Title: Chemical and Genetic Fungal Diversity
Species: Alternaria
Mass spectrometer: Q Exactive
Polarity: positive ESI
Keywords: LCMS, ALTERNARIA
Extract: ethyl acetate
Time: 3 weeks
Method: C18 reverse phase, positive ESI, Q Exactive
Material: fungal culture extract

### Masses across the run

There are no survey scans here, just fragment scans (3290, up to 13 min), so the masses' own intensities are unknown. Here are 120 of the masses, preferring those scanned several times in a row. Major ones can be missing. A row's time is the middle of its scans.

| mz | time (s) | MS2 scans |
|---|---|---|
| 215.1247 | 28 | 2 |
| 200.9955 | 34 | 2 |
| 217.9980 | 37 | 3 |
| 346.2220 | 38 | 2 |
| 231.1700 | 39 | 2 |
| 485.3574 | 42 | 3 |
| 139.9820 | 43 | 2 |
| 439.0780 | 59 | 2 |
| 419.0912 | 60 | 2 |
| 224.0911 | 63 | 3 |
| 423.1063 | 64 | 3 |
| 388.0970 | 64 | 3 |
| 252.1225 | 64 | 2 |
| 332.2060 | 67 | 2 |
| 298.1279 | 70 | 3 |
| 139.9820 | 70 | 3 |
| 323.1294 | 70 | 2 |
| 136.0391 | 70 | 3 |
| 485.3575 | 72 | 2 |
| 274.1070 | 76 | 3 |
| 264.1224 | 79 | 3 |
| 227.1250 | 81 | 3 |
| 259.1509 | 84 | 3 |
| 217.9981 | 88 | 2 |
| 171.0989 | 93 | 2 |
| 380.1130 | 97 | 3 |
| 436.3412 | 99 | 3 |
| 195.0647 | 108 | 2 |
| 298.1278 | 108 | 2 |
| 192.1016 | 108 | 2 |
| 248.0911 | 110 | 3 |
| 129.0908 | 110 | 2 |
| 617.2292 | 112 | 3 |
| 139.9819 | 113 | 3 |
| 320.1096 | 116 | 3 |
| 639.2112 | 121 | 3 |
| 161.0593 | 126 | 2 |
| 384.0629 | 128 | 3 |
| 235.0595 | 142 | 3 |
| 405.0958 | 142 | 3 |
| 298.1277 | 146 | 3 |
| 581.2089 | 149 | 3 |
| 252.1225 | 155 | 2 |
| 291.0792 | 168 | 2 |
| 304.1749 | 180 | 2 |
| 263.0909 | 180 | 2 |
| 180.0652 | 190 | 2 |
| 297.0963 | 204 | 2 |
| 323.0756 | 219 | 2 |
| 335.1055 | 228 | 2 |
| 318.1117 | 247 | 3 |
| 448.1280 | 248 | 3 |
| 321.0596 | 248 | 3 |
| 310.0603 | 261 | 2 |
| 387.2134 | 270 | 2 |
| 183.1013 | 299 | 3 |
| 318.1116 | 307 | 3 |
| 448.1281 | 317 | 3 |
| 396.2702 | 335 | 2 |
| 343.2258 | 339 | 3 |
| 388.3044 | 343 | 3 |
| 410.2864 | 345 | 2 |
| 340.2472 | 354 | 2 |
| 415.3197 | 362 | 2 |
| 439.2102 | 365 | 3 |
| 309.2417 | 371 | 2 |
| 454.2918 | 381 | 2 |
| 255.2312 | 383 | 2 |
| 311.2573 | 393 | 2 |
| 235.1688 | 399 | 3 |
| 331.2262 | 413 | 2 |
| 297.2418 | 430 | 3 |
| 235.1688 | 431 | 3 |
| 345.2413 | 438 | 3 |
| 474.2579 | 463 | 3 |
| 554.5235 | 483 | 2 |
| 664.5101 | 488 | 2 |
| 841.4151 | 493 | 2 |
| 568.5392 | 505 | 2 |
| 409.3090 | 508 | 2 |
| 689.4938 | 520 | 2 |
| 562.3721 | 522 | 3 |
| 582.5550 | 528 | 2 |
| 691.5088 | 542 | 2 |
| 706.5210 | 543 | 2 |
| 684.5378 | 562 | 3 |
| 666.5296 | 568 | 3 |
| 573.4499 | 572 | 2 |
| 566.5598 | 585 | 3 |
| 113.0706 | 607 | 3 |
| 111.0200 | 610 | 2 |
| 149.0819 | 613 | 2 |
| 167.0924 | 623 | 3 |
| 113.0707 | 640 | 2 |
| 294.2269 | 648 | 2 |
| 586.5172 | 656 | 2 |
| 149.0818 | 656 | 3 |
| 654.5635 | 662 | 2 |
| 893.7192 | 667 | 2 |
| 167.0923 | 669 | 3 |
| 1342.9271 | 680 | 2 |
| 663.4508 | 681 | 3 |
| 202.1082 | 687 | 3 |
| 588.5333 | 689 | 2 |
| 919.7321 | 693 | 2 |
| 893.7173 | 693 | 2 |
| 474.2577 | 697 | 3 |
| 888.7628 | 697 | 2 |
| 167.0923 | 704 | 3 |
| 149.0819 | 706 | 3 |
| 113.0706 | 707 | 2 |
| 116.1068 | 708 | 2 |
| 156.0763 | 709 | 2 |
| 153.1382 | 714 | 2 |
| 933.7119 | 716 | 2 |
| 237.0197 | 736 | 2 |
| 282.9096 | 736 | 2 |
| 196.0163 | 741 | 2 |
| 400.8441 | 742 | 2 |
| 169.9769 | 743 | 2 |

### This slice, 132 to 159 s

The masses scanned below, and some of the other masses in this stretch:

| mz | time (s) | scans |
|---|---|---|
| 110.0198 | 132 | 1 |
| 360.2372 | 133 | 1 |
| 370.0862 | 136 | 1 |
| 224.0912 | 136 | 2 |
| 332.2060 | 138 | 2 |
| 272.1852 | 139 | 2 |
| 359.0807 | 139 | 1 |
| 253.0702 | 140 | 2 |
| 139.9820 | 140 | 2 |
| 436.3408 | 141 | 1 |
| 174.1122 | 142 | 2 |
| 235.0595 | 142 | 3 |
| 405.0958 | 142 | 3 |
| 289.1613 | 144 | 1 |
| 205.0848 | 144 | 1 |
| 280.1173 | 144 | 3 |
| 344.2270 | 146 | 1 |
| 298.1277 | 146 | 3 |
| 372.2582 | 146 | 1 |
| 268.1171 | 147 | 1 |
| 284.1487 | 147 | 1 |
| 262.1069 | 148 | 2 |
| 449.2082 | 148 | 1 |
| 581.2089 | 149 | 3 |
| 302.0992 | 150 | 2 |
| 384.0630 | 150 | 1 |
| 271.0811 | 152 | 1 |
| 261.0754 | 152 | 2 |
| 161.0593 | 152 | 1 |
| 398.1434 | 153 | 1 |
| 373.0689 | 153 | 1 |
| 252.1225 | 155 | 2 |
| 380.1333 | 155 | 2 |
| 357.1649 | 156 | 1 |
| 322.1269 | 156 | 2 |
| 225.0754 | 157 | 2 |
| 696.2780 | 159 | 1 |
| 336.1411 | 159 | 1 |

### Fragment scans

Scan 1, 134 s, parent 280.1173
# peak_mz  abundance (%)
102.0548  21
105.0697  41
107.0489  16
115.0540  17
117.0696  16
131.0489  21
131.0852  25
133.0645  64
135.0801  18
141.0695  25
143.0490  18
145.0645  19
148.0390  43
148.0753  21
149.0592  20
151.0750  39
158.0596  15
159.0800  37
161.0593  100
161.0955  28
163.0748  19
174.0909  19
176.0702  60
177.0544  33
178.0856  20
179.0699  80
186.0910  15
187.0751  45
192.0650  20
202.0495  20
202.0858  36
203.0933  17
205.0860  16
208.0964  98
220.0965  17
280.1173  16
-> Composition C14H18NO5+; not identified further. Confidence 0.99.
Fragment ions: 280.1173 C14H18NO5+ precursor; 220.0965 C12H14NO3+ (C2H4O2 lost); 208.0964 C11H14NO3+ (C3H4O2 lost); 205.0860 C12H13O3+ (C2H5NO2 lost); 203.0933 C12H13NO2+•; 202.0858 C12H12NO2+ (C2H6O3 lost); 202.0495 C11H8NO3+; 192.0650 C10H10NO3+ (C4H8O2 lost); 187.0751 C12H11O2+ (C2H7NO3 lost); 186.0910 C12H12NO+ (C2H6O4 lost); 179.0699 C10H11O3+; 178.0856 C10H12NO2+; 177.0544 C10H9O3+; 176.0702 C10H10NO2+; 174.0909 C11H12NO+; 163.0748 C10H11O2+; 161.0955 C11H13O+; 161.0593 C10H9O2+; 159.0800 C11H11O+; 158.0596 C10H8NO+; 151.0750 C9H11O2+; 149.0592 C9H9O2+; 148.0753 C9H10NO+; 148.0390 C8H6NO2+; 145.0645 C10H9O+; 143.0490 C10H7O+; 141.0695 C11H9+; 135.0801 C9H11O+; 133.0645 C9H9O+; 131.0852 C10H11+; 131.0489 C9H7O+; 117.0696 C9H9+; 115.0540 C9H7+; 107.0489 C7H7O+; 105.0697 C8H9+; 102.0548 C4H8NO2+
Possible structures (probability): C=C1C(O)C2(C(=O)N1OC)C(=CCC)C=CC(=O)C2O as [M+H]+, p=0.32; CCC=C1C=CC(=O)C(O)C12C(=O)N(OC)C1(C)OC21 as [M+H]+, p=0.08; CC=CC1C=CC(=O)C(O)C12C(=O)N(OC)C(C)(O)C2O as [M+H-H2O]+, p=0.04; other, p=0.56

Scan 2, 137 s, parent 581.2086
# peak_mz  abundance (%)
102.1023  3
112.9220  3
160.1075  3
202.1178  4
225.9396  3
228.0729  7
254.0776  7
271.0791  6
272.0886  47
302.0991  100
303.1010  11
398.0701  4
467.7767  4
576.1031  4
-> Composition C28H34N2NaO10+; not identified further. This ion alone may not settle the call. Confidence 0.97.
Fragment ions: 302.0991 C14H17NNaO5+; 272.0886 C13H15NNaO4+; 271.0791 C10H16NaO7+; 254.0776 C13H13NNaO3+

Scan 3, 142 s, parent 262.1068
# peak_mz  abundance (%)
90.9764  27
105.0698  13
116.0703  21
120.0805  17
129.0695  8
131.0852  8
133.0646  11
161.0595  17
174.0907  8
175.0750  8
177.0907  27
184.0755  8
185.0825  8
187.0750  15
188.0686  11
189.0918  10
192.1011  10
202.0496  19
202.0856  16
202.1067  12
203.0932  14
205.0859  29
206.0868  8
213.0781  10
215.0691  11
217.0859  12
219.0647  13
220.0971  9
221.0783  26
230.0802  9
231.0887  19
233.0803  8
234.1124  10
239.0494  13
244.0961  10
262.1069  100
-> Composition C14H16NO4+; not identified further. Confidence 0.97.
Fragment ions: 262.1069 C14H16NO4+ precursor; 244.0961 C14H14NO3+ (H2O lost); 234.1124 C13H16NO3+ (CO lost); 233.0803 C13H13O4+ (CH3N lost); 231.0887 C13H13NO3+•; 230.0802 C13H12NO3+ (CH4O lost); 220.0971 C12H14NO3+ (C2H2O lost); 219.0647 C12H11O4+ (C2H5N lost); 217.0859 C13H13O3+ (CH3NO lost); 215.0691 C13H11O3+ (CH5NO lost); 213.0781 C13H11NO2+•; 205.0859 C12H13O3+ (C2H3NO lost); 203.0932 C12H13NO2+•; 202.0856 C12H12NO2+ (C2H4O2 lost); 202.0496 C11H8NO3+ (C3H8O lost); 192.1011 C11H14NO2+ (C3H2O2 lost); 187.0750 C12H11O2+ (C2H5NO2 lost); 185.0825 C12H11NO+•; 184.0755 C12H10NO+ (C2H6O3 lost); 177.0907 C11H13O2+ (C3H3NO2 lost); 175.0750 C11H11O2+ (C3H5NO2 lost); 174.0907 C11H12NO+ (C3H4O3 lost); 161.0595 C10H9O2+; 133.0646 C9H9O+; 131.0852 C10H11+; 129.0695 C10H9+; 120.0805 C8H10N+; 116.0703 C5H10NO2+; 105.0698 C8H9+

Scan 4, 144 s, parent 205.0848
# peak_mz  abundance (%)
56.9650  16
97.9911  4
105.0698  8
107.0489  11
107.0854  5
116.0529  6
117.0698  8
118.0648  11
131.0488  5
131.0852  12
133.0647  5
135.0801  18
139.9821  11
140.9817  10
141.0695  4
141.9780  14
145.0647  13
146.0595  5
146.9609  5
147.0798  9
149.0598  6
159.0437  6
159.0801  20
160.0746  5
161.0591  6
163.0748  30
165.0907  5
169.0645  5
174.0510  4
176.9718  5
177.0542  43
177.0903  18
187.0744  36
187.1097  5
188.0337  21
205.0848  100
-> Composition C12H13O3+; not identified further. Confidence 1.00.
Fragment ions: 205.0848 C12H13O3+ precursor; 187.0744 C12H11O2+ (H2O lost); 177.0903 C11H13O2+ (CO lost); 177.0542 C10H9O3+ (C2H4 lost); 169.0645 C12H9O+ (2 H2O lost); 163.0748 C10H11O2+ (C2H2O lost); 161.0591 C10H9O2+ (C2H4O lost); 159.0801 C11H11O+ (CH2O2 lost); 159.0437 C10H7O2+ (C2H6O lost); 149.0598 C9H9O2+ (C3H4O lost); 147.0798 C10H11O+ (C2H2O2 lost); 145.0647 C10H9O+ (C2H4O2 lost); 141.0695 C11H9+ (CH2O2 + H2O lost); 135.0801 C9H11O+ (C3H2O2 lost); 133.0647 C9H9O+ (C3H4O2 lost); 131.0852 C10H11+ (C2H2O3 lost); 131.0488 C9H7O+ (C3H6O2 lost); 117.0698 C9H9+ (C3H4O3 lost); 107.0854 C8H11+ (C4H2O3 lost); 107.0489 C7H7O+ (C5H6O2 lost); 105.0698 C8H9+

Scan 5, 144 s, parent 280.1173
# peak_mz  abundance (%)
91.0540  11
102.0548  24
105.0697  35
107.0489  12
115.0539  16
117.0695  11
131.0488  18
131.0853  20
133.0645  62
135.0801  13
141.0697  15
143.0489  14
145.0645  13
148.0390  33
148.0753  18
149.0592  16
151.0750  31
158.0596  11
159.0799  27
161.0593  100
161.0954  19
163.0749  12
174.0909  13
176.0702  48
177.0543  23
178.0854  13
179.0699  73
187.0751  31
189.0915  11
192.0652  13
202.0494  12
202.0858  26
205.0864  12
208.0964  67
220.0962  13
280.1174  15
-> Composition C14H18NO5+; not identified further. Confidence 0.99.
Fragment ions: 280.1174 C14H18NO5+ precursor; 220.0962 C12H14NO3+ (C2H4O2 lost); 208.0964 C11H14NO3+ (C3H4O2 lost); 205.0864 C12H13O3+ (C2H5NO2 lost); 202.0858 C12H12NO2+ (C2H6O3 lost); 202.0494 C11H8NO3+; 192.0652 C10H10NO3+ (C4H8O2 lost); 189.0915 C12H13O2+ (C2H5NO3 lost); 187.0751 C12H11O2+ (C2H7NO3 lost); 179.0699 C10H11O3+; 178.0854 C10H12NO2+; 177.0543 C10H9O3+; 176.0702 C10H10NO2+; 174.0909 C11H12NO+; 163.0749 C10H11O2+; 161.0954 C11H13O+; 161.0593 C10H9O2+; 159.0799 C11H11O+; 158.0596 C10H8NO+; 151.0750 C9H11O2+; 149.0592 C9H9O2+; 148.0753 C9H10NO+; 148.0390 C8H6NO2+; 145.0645 C10H9O+; 143.0489 C10H7O+; 141.0697 C11H9+; 135.0801 C9H11O+; 133.0645 C9H9O+; 131.0853 C10H11+; 131.0488 C9H7O+; 117.0695 C9H9+; 115.0539 C9H7+; 107.0489 C7H7O+; 105.0697 C8H9+; 102.0548 C4H8NO2+; 91.0540 C7H7+

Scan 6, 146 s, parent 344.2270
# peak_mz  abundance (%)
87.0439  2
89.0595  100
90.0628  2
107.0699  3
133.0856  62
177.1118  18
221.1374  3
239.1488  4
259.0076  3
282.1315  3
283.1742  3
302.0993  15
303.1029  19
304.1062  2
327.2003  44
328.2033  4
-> C14H30O8, seen as [M+NH4]+; assigned to heptaethylene glycol, OCCOCCOCCOCCOCCOCCOCCO. Confidence 0.95. Class: Organooxygen compounds.
Fragment ions: 327.2003 C14H31O8+ (NH3 lost); 177.1118 C8H17O4+ (piece *CCOCCOCCOCCO); 133.0856 C6H13O3+ (piece *CCOCCOCCO); 89.0595 C4H9O2+ (piece *CCOCCO)
Possible structures for C14H30O8 [M+NH4]+ (probability): heptaethylene glycol, OCCOCCOCCOCCOCCOCCOCCO, p=0.95; other, p=0.05

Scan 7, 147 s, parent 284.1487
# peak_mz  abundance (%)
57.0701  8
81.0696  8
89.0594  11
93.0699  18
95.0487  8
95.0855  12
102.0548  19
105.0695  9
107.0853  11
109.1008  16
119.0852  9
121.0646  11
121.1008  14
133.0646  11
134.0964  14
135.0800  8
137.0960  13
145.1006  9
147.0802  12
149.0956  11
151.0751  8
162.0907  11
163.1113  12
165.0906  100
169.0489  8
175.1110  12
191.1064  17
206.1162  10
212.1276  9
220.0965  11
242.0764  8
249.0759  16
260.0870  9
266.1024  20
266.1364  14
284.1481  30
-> Composition C14H22NO5+; not identified further. Confidence 0.94.
Fragment ions: 284.1481 C14H22NO5+ precursor; 220.0965 C12H14NO3+; 212.1276 C11H18NO3+ (C3H4O2 lost); 206.1162 C12H16NO2+ (C2H6O3 lost); 191.1064 C12H15O2+ (C2H7NO3 lost); 175.1110 C12H15O+; 169.0489 C8H9O4+; 165.0906 C10H13O2+; 163.1113 C11H15O+; 162.0907 C10H12NO+; 151.0751 C9H11O2+; 149.0956 C10H13O+; 147.0802 C10H11O+; 145.1006 C11H13+; 137.0960 C9H13O+; 135.0800 C9H11O+; 134.0964 C9H12N+; 133.0646 C9H9O+; 121.0646 C8H9O+; 119.0852 C9H11+; 109.1008 C8H13+; 107.0853 C8H11+; 105.0695 C8H9+; 102.0548 C4H8NO2+; 95.0855 C7H11+; 95.0487 C6H7O+; 93.0699 C7H9+; 89.0594 C4H9O2+; 81.0696 C6H9+; 57.0701 C4H9+

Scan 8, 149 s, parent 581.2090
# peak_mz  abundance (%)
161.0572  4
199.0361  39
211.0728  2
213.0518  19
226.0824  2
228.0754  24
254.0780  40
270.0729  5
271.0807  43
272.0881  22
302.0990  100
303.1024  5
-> Composition C28H34N2NaO10+; not identified further. This ion alone may not settle the call. Confidence 0.91.
Fragment ions: 302.0990 C14H17NNaO5+; 272.0881 C13H15NNaO4+; 271.0807 C12H15O7+; 270.0729 C13H13NNaO4+; 254.0780 C13H13NNaO3+; 228.0754 C12H13NaO3+•; 213.0518 C11H10NaO3+; 199.0361 C10H8NaO3+; 161.0572 C8H10NaO2+

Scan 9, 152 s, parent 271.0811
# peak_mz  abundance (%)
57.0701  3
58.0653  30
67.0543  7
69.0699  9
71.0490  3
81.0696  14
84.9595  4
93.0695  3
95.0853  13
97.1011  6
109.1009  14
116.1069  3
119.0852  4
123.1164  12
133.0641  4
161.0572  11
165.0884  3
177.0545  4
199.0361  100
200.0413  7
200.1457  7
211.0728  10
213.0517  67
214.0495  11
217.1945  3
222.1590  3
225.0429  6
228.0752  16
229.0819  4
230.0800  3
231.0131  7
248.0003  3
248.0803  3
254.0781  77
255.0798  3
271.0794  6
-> Mass differences fit HNCO to 228.0752. Small ions: 109.1009 C8H13+, 97.1011 C7H13+, 95.0853 C7H11+, 81.0696 C6H9+, 69.0699 C5H9+, 67.0543 C5H7+, 58.0653 C3H8N+. Formula: undetermined. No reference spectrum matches.

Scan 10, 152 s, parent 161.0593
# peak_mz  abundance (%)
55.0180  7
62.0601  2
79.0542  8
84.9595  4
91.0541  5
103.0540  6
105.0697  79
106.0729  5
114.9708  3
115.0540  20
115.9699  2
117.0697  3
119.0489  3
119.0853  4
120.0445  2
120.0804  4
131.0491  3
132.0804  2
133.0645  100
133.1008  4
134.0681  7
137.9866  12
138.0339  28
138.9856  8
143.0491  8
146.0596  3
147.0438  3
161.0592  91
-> Composition C10H9O2+; not identified further. Confidence 1.00.
Fragment ions: 161.0592 C10H9O2+ precursor; 143.0491 C10H7O+ (H2O lost); 133.0645 C9H9O+ (CO lost); 115.0540 C9H7+ (CH2O2 lost); 105.0697 C8H9+ (C2O2 lost); 103.0540 C8H7+ (C2H2O2 lost); 91.0541 C7H7+ (C3H2O2 lost); 79.0542 C6H7+ (C4H2O2 lost); 55.0180 C3H3O+

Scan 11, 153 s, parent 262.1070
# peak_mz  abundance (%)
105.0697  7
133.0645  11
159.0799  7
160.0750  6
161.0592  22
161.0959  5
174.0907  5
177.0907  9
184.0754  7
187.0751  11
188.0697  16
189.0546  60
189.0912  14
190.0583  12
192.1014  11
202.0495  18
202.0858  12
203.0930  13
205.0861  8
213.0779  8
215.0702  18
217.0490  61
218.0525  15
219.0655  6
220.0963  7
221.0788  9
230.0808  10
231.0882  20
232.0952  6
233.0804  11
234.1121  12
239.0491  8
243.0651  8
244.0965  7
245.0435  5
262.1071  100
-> Composition C14H16NO4+; not identified further. Confidence 0.92.
Fragment ions: 262.1071 C14H16NO4+ precursor; 244.0965 C14H14NO3+ (H2O lost); 234.1121 C13H16NO3+ (CO lost); 233.0804 C13H13O4+ (CH3N lost); 231.0882 C13H13NO3+•; 230.0808 C13H12NO3+ (CH4O lost); 220.0963 C12H14NO3+ (C2H2O lost); 219.0655 C12H11O4+ (C2H5N lost); 217.0490 C12H9O4+ (C2H7N lost); 215.0702 C13H11O3+ (CH5NO lost); 213.0779 C13H11NO2+•; 205.0861 C12H13O3+ (C2H3NO lost); 203.0930 C12H13NO2+•; 202.0858 C12H12NO2+ (C2H4O2 lost); 202.0495 C11H8NO3+ (C3H8O lost); 192.1014 C11H14NO2+ (C3H2O2 lost); 189.0912 C12H13O2+ (C2H3NO2 lost); 189.0546 C11H9O3+ (C3H7NO lost); 188.0697 C11H10NO2+ (C3H6O2 lost); 187.0751 C12H11O2+ (C2H5NO2 lost); 184.0754 C12H10NO+ (C2H6O3 lost); 177.0907 C11H13O2+ (C3H3NO2 lost); 174.0907 C11H12NO+ (C3H4O3 lost); 161.0959 C11H13O+; 161.0592 C10H9O2+; 160.0750 C10H10NO+; 159.0799 C11H11O+; 133.0645 C9H9O+; 105.0697 C8H9+

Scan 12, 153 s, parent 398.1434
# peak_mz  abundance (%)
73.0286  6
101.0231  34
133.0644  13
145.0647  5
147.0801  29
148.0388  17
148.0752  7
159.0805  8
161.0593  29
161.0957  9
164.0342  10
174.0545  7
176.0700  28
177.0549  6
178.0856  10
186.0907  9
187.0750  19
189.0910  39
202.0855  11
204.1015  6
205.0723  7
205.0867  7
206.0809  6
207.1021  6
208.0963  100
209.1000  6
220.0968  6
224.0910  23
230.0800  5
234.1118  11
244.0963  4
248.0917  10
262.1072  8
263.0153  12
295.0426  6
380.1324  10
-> Composition C18H24NO9+; not identified further. Confidence 0.99.
Fragment ions: 380.1324 C18H22NO8+ (H2O lost); 262.1072 C14H16NO4+; 248.0917 C13H14NO4+; 244.0963 C14H14NO3+; 234.1118 C13H16NO3+; 230.0800 C13H12NO3+; 224.0910 C11H14NO4+; 220.0968 C12H14NO3+; 208.0963 C11H14NO3+; 207.1021 C12H15O3+; 206.0809 C11H12NO3+; 204.1015 C12H14NO2+; 202.0855 C12H12NO2+; 189.0910 C12H13O2+; 187.0750 C12H11O2+; 186.0907 C12H12NO+; 178.0856 C10H12NO2+; 177.0549 C10H9O3+; 176.0700 C10H10NO2+; 174.0545 C10H8NO2+; 164.0342 C8H6NO3+; 161.0957 C11H13O+; 161.0593 C10H9O2+; 159.0805 C11H11O+; 148.0752 C9H10NO+; 148.0388 C8H6NO2+; 147.0801 C10H11O+; 145.0647 C10H9O+; 133.0644 C9H9O+; 101.0231 C4H5O3+; 73.0286 C3H5O2+

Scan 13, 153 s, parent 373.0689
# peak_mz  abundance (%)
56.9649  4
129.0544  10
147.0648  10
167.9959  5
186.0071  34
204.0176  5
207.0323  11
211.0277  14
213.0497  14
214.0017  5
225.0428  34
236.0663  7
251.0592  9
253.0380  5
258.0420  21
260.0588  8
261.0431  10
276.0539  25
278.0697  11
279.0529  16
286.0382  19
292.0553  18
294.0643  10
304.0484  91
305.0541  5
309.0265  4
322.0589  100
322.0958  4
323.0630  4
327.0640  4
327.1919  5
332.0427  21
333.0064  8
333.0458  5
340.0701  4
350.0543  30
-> Small ions: 147.0648 C6H11O4+, 129.0544 C6H9O3+. Formula: undetermined. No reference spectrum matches.

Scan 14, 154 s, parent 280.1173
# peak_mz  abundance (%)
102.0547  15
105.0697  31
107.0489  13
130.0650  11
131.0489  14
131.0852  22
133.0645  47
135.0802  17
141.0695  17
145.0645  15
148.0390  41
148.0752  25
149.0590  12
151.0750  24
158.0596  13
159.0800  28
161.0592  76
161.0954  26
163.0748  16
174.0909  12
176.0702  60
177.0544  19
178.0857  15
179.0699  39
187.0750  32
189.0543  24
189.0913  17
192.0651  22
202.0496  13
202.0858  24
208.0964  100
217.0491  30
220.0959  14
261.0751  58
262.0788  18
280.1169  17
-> Composition C14H18NO5+; not identified further. Confidence 0.99.
Fragment ions: 280.1169 C14H18NO5+ precursor; 220.0959 C12H14NO3+ (C2H4O2 lost); 217.0491 C12H9O4+; 208.0964 C11H14NO3+ (C3H4O2 lost); 202.0858 C12H12NO2+ (C2H6O3 lost); 202.0496 C11H8NO3+; 192.0651 C10H10NO3+ (C4H8O2 lost); 189.0913 C12H13O2+ (C2H5NO3 lost); 189.0543 C11H9O3+ (C3H9NO2 lost); 187.0750 C12H11O2+ (C2H7NO3 lost); 179.0699 C10H11O3+; 178.0857 C10H12NO2+; 177.0544 C10H9O3+; 176.0702 C10H10NO2+; 174.0909 C11H12NO+; 163.0748 C10H11O2+; 161.0954 C11H13O+; 161.0592 C10H9O2+; 159.0800 C11H11O+; 158.0596 C10H8NO+; 151.0750 C9H11O2+; 149.0590 C9H9O2+; 148.0752 C9H10NO+; 148.0390 C8H6NO2+; 145.0645 C10H9O+; 141.0695 C11H9+; 135.0802 C9H11O+; 133.0645 C9H9O+; 131.0852 C10H11+; 131.0489 C9H7O+; 130.0650 C9H8N+; 107.0489 C7H7O+; 105.0697 C8H9+; 102.0547 C4H8NO2+
Possible structures (probability): C=C1C(O)C2(C(=O)N1OC)C(=CCC)C=CC(=O)C2O as [M+H]+, p=0.32; CCC=C1C=CC(=O)C(O)C12C(=O)N(OC)C1(C)OC21 as [M+H]+, p=0.08; CC=CC1C=CC(=O)C(O)C12C(=O)N(OC)C(C)(O)C2O as [M+H-H2O]+, p=0.04; other, p=0.56

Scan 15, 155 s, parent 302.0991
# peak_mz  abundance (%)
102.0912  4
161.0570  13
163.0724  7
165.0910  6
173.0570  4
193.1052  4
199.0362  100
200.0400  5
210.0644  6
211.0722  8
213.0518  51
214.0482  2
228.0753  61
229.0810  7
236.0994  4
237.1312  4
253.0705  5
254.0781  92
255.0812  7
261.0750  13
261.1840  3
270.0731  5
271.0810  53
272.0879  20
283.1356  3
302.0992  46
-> Likely formula C14H17NO5 ([M+Na]+, ion C14H17NNaO5+). Confidence 0.98.
Fragment ions: 302.0992 C14H17NNaO5+ precursor; 272.0879 C13H15NNaO4+ (CH2O lost); 271.0810 C13H14NNaO4+•; 270.0731 C13H13NNaO4+ (CH4O lost); 261.0750 C14H13O5+; 254.0781 C13H13NNaO3+ (CH4O2 lost); 228.0753 C12H13NaO3+•; 213.0518 C11H10NaO3+ (C3H7NO2 lost); 211.0722 C12H12NaO2+ (C2H5NO3 lost); 199.0362 C10H8NaO3+; 165.0910 C10H13O2+; 163.0724 C8H12NaO2+; 161.0570 C8H10NaO2+; 102.0912 C5H12NO+
Possible structures for C14H17NO5 [M+Na]+ (probability): C=C1C(O)C2(C(=O)N1OC)C(=CCC)C=CC(=O)C2O, p=0.24; CCC=C1C=CC(=O)C(O)C12C(=O)N(OC)C1(C)OC21, p=0.08; C=C1C2OC3(O)CC4OC3C2(C(=O)N1OC)C4C=CC, p=0.03; other, p=0.65

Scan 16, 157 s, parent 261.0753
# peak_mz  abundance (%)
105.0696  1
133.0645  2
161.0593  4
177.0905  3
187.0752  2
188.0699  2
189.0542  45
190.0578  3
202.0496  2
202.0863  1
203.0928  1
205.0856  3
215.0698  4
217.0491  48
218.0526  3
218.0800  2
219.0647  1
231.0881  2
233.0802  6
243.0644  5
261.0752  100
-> Composition C14H13O5+; not identified further. Confidence 1.00.
Fragment ions: 261.0752 C14H13O5+ precursor; 243.0644 C14H11O4+ (H2O lost); 233.0802 C13H13O4+ (CO lost); 217.0491 C12H9O4+ (C2H4O lost); 215.0698 C13H11O3+ (CH2O2 lost); 205.0856 C12H13O3+ (C2O2 lost); 189.0542 C11H9O3+ (C3H4O2 lost); 177.0905 C11H13O2+ (C3O3 lost); 161.0593 C10H9O2+

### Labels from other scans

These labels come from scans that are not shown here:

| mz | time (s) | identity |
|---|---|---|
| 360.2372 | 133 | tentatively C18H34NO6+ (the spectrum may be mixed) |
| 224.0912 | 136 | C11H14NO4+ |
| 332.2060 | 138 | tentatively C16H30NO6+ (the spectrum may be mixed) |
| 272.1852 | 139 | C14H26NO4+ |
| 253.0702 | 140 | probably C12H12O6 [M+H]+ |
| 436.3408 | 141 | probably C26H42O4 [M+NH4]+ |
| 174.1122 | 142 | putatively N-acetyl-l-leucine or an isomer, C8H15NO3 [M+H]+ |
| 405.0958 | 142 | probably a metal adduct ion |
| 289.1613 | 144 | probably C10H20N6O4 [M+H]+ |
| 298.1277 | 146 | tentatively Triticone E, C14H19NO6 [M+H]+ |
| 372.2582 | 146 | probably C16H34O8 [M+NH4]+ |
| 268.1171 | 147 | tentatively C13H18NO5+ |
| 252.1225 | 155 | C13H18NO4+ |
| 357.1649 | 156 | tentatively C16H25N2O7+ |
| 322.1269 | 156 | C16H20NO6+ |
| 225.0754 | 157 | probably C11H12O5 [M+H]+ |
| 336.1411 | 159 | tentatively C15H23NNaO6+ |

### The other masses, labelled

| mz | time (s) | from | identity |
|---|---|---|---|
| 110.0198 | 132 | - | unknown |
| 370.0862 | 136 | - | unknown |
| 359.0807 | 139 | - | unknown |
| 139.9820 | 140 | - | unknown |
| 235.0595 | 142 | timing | probably [M+H-H2O]+ of the molecule that gives 253.0702 (C12H12O6) |
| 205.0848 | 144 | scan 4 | C12H13O3+ |
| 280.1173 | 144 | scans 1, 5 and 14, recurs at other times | C14H18NO5+ (perhaps background, or a peak's tail) |
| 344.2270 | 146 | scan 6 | heptaethylene glycol, C14H30O8 [M+NH4]+, usually a lab contaminant |
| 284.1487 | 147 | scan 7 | C14H22NO5+ |
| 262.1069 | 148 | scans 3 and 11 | C14H16NO4+ |
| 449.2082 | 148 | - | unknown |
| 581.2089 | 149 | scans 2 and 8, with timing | probably [2M+Na]+ of the molecule that gives 302.0992 (C14H17NO5) |
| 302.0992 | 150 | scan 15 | probably C14H17NO5 [M+Na]+ |
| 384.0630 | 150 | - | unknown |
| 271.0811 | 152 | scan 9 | unknown |
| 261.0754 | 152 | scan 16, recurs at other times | C14H13O5+ (perhaps background, or a peak's tail) |
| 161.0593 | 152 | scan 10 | C10H9O2+ |
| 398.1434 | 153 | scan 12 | C18H24NO9+ |
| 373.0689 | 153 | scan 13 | unknown |
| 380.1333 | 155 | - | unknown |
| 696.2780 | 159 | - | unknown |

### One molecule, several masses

- At 140 s, 2 masses probably come from one molecule, C12H12O6: 253.0702 [M+H]+ and 235.0595 [M+H-H2O]+.
- At 150 s, 2 masses probably come from one molecule, C14H17NO5: 302.0992 [M+Na]+ and 581.2089 [2M+Na]+.